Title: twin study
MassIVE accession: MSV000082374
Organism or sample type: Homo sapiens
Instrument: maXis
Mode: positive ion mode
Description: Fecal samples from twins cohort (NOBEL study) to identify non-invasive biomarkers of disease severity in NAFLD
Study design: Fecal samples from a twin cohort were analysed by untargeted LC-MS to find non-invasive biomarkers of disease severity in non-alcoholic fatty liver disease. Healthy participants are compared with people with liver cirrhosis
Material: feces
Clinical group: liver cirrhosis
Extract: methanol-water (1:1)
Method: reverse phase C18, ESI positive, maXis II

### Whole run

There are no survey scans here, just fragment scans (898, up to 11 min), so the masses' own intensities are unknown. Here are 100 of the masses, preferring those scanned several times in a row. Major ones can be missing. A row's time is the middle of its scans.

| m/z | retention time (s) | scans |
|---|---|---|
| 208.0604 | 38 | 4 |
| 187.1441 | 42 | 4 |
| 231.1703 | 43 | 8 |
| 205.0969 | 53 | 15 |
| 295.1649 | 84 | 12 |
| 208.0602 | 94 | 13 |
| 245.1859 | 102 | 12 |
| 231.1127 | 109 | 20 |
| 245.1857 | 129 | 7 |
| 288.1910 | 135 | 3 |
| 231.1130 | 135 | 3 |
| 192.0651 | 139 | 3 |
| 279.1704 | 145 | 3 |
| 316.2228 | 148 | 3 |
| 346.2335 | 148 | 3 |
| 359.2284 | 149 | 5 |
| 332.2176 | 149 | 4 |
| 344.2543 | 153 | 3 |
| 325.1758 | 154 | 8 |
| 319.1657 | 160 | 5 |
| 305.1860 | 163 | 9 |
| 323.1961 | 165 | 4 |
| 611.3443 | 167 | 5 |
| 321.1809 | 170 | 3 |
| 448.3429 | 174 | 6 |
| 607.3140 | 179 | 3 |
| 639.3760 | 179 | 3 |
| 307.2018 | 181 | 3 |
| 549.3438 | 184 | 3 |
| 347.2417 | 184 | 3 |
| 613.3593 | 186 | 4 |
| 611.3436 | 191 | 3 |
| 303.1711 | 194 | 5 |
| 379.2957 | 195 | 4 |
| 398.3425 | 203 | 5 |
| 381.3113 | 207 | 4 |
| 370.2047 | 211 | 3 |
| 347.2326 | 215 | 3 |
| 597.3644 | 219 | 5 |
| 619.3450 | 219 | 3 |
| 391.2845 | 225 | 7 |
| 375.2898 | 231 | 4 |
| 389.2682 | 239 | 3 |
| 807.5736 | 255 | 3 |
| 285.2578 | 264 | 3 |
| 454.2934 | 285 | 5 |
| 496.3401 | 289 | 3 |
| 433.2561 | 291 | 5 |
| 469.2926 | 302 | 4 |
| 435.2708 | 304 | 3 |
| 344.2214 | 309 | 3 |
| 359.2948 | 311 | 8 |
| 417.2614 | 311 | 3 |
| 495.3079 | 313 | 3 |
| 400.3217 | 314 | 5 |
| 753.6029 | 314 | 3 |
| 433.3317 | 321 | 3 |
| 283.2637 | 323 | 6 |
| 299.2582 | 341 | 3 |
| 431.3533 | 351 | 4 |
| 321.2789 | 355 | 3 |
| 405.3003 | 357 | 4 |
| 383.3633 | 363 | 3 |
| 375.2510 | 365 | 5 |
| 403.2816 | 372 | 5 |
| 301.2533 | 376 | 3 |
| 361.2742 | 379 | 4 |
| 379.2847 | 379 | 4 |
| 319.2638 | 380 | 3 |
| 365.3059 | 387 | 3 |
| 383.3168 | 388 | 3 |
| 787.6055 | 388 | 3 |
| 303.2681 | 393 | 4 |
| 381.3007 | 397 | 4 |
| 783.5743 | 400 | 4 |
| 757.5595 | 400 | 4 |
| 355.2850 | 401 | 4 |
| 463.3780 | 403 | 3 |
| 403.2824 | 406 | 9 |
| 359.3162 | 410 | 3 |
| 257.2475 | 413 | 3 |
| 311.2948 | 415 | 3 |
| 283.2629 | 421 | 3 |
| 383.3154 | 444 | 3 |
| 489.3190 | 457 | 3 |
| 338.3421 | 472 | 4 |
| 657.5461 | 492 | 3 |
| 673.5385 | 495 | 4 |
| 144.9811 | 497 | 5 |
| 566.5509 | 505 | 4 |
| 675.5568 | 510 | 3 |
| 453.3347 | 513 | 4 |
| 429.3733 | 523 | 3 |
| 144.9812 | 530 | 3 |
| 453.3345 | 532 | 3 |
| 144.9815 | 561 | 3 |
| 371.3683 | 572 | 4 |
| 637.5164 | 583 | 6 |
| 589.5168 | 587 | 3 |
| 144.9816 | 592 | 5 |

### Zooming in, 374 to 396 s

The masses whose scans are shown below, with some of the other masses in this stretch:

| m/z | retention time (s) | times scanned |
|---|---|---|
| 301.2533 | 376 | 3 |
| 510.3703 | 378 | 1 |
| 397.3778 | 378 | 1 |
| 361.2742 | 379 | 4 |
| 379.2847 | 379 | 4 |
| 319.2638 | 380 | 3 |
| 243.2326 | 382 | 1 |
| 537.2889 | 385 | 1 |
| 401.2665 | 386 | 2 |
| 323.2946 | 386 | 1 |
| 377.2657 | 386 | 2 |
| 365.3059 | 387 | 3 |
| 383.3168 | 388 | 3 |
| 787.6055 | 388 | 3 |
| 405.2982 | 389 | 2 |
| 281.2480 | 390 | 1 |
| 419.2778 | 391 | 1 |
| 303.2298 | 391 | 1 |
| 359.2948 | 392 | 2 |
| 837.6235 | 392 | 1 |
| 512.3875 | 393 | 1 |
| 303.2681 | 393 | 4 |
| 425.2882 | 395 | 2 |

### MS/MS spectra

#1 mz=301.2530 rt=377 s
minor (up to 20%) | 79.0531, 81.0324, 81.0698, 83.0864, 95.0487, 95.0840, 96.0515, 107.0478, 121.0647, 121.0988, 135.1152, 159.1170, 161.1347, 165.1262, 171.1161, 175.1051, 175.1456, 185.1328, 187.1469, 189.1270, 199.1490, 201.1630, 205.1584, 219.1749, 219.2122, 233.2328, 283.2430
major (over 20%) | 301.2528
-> Ion formula probably C21H33O+.

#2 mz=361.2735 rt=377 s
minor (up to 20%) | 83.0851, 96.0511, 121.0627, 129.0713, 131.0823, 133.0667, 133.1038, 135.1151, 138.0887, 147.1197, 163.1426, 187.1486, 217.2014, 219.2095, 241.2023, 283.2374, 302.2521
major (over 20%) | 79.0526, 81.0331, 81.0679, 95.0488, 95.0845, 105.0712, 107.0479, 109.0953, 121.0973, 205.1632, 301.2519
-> Ion formula probably C23H37O3+. Another ion of the same compound would help confirm this.

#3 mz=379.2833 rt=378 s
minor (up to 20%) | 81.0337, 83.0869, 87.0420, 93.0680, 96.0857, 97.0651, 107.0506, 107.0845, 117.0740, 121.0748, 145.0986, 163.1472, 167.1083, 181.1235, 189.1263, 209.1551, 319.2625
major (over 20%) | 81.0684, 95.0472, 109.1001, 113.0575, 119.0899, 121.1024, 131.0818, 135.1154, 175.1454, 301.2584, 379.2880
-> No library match. No confident formula. Mass differences fit C2H4O2 to 319.2625. By mass alone: 163.1472 C12H19+, 109.1001 C8H13+, 107.0845 C8H11+, 97.0651 C6H9O+, 81.0337 C5H5O+.

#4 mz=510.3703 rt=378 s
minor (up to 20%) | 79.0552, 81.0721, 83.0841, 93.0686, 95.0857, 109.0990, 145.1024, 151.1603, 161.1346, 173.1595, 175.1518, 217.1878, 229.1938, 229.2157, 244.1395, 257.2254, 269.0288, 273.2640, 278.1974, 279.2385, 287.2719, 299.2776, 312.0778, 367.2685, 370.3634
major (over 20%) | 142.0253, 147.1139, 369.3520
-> [M+H]+ of C29H52NO4P; probably CC(C)CCCC(C)C1CCC2C3CC=C4CC(OP(=O)(O)OCCN)CCC4(C)C3CCC12C or a near isomer. Class: Steroids and steroid derivatives.
Possible structures for C29H52NO4P [M+H]+ (probability):
- CC(C)CCCC(C)C1CCC2C3CC=C4CC(OP(=O)(O)OCCN)CCC4(C)C3CCC12C: 0.43
- other: 0.57

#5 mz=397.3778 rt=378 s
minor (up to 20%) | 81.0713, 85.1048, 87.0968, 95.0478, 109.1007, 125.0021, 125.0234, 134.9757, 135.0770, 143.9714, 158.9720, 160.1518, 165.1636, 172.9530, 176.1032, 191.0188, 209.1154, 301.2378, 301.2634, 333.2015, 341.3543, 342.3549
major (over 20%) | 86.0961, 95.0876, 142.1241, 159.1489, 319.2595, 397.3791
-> Ion formula probably C24H49N2O2+.
Possible structures for C24H48N2O2 [M+H]+ (probability):
- N-[(2S)-1-amino-4-methyl-1-oxopentan-2-yl]octadecanamide, CCCCCCCCCCCCCCCCCC(=O)NC(CC(C)C)C(N)=O: 0.20
- other: 0.80

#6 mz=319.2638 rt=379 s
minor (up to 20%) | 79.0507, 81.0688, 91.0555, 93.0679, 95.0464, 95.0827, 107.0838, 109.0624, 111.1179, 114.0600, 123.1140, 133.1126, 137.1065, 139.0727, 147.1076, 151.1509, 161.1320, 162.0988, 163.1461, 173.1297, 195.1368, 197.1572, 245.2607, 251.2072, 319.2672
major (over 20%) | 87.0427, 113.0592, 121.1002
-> Ion formula probably C21H35O2+.
Possible structures for C21H34O2 [M+H]+ (probability):
- 3alpha-hydroxy-5alpha-pregnan-20-one, CC(=O)C1CCC2C3CCC4CC(O)CCC4(C)C3CCC12C: 0.25
- CC(O)C1CCC2C3CCC4CC5OC5CC4(C)C3CCC12C: 0.05
- other: 0.70

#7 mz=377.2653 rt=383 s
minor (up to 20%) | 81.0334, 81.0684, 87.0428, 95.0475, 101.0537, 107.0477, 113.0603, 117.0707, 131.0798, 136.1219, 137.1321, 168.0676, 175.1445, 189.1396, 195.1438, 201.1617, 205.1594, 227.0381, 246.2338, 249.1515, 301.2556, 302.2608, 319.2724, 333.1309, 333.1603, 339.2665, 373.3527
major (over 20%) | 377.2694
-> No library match. No confident formula. By mass alone: 137.1321 C10H17+, 113.0603 C6H9O2+, 87.0428 C4H7O2+.

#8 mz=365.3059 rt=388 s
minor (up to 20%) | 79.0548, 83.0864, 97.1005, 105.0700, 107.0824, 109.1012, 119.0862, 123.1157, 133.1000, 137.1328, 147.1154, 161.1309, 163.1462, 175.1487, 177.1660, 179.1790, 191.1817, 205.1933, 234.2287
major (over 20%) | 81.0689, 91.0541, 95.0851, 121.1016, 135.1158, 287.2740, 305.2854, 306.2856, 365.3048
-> Composition C23H41O3+; not identified further.

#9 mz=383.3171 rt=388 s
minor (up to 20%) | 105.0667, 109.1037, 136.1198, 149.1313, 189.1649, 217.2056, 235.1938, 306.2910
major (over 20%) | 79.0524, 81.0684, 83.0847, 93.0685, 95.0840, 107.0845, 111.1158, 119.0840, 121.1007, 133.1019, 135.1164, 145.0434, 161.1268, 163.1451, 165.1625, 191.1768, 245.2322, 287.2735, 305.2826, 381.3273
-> Composition C23H43O4+; not identified further. A better scan would help confirm this.

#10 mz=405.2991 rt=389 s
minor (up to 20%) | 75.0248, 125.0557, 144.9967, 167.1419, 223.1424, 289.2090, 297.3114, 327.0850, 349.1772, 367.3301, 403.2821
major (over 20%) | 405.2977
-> Ion formula probably C23H42NaO4+. Another ion of the same compound would help confirm this.

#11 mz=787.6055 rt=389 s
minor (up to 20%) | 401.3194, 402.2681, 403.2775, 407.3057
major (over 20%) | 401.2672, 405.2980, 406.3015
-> Ion C46H84NaO8+, likely [2M+Na]+ of C23H42O4; structure open. Class: Fatty Acyls. Another ion of the same compound would help confirm this.

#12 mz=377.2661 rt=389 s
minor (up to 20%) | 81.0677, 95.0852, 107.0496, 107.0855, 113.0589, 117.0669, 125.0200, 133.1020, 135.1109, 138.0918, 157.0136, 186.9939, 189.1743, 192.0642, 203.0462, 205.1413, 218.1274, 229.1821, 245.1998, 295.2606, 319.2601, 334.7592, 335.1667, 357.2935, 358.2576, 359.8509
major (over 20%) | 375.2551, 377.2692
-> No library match. No confident formula. By mass alone: 138.0918 C8H12NO+, 107.0855 C8H11+, 107.0496 C7H7O+, 95.0852 C7H11+.

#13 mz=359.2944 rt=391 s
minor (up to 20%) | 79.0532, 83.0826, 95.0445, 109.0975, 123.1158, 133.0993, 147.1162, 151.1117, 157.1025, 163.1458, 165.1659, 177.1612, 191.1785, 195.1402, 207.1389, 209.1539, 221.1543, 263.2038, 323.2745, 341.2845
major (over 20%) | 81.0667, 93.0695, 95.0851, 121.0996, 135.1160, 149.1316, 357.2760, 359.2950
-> Composition C24H39O2+; not identified further.

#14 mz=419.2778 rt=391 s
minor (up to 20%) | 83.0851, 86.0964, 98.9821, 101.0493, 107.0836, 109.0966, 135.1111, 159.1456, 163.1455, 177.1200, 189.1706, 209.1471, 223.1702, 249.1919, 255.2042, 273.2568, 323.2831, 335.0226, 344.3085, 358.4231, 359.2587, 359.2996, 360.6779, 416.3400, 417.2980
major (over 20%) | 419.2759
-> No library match. No confident formula. By mass alone: 86.0964 C5H12N+, 83.0851 C6H11+. Possible markers: 86.0964 (leucine or isoleucine immonium).

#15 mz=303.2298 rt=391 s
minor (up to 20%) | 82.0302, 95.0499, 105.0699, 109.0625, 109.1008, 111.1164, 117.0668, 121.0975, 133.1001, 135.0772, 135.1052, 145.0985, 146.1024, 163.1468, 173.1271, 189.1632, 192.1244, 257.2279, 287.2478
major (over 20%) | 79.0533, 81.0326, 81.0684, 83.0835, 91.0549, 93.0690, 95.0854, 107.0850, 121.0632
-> Composition C18H32NaO2+; not identified further. Another ion of the same compound would help confirm this.

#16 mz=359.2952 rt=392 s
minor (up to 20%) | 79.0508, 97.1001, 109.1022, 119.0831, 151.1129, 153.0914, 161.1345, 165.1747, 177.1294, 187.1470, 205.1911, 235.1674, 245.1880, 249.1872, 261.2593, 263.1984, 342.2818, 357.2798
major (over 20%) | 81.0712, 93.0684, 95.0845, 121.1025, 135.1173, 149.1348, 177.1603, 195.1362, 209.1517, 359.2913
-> Ion formula probably C24H39O2+. A better scan would help confirm this.

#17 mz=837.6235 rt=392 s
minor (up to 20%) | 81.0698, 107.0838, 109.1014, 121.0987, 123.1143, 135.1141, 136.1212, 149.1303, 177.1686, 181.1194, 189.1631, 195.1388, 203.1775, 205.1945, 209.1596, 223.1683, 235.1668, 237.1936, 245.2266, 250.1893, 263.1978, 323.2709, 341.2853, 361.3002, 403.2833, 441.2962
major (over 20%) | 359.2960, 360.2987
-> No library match. No confident formula. By mass alone: 109.1014 C8H13+, 81.0698 C6H9+.

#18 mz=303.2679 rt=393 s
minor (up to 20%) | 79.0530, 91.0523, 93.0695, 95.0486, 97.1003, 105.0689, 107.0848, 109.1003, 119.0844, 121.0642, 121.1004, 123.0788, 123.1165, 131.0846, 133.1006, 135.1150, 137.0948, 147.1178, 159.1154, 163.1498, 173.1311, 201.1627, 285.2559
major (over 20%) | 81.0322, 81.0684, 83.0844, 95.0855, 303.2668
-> Composition C21H35O+; not identified further.
Possible structures for C21H34O [M+H]+ (probability):
- 2-[(8Z,11Z)-heptadeca-8,11-dienyl]furan, CCCCCC=CCC=CCCCCCCCc1ccco1: 0.11
- other: 0.89

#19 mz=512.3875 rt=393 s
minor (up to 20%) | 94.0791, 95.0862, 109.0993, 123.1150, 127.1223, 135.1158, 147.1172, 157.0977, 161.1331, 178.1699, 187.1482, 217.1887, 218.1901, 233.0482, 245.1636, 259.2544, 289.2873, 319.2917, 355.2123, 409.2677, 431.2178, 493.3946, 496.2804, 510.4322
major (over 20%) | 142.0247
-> Ion formula probably C29H55NO4P+. A better scan would help confirm this.

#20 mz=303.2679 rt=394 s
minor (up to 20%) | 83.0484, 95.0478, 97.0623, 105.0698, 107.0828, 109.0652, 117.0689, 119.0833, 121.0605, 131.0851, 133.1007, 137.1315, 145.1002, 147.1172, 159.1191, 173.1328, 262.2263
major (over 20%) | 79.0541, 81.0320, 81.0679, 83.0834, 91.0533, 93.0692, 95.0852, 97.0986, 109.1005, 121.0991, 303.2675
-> Composition C21H35O+; not identified further.

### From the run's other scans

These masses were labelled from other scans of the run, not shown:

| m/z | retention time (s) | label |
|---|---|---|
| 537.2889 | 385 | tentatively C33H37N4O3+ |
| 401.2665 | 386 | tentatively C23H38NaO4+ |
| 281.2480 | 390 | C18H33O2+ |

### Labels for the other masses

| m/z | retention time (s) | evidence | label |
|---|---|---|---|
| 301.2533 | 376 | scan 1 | tentatively C21H33O+ |
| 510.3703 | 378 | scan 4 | likely CC(C)CCCC(C)C1CCC2C3CC=C4CC(OP(=O)(O)OCCN)CCC4(C)C3CCC12C or an isomer, C29H52NO4P [M+H]+ |
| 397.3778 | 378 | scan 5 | tentatively C24H49N2O2+ |
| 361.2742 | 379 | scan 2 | tentatively C23H37O3+ |
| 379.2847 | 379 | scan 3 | not assigned |
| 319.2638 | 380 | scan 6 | tentatively C21H35O2+ |
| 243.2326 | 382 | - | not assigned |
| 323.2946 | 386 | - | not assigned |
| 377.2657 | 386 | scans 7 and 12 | not assigned |
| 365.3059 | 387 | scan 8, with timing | probably [M+H-H2O]+ of the molecule that gives 787.6055 (C23H42O4) |
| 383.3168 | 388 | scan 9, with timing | probably [M+H]+ of the molecule that gives 787.6055 (C23H42O4) |
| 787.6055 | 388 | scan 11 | probably C23H42O4 [2M+Na]+ |
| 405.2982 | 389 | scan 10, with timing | probably [M+Na]+ of the molecule that gives 787.6055 (C23H42O4) |
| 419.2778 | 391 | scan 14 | not assigned |
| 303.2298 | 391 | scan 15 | probably C18H32NaO2+ |
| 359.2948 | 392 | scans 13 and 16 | C24H39O2+ |
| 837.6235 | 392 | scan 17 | not assigned |
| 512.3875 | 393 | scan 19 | tentatively C29H55NO4P+ |
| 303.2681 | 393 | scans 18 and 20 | C21H35O+ |
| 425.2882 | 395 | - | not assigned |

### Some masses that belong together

- At 388 s, 4 masses probably come from one molecule, C23H42O4: 787.6055 [2M+Na]+, 383.3168 [M+H]+, 405.2982 [M+Na]+ and 365.3059 [M+H-H2O]+.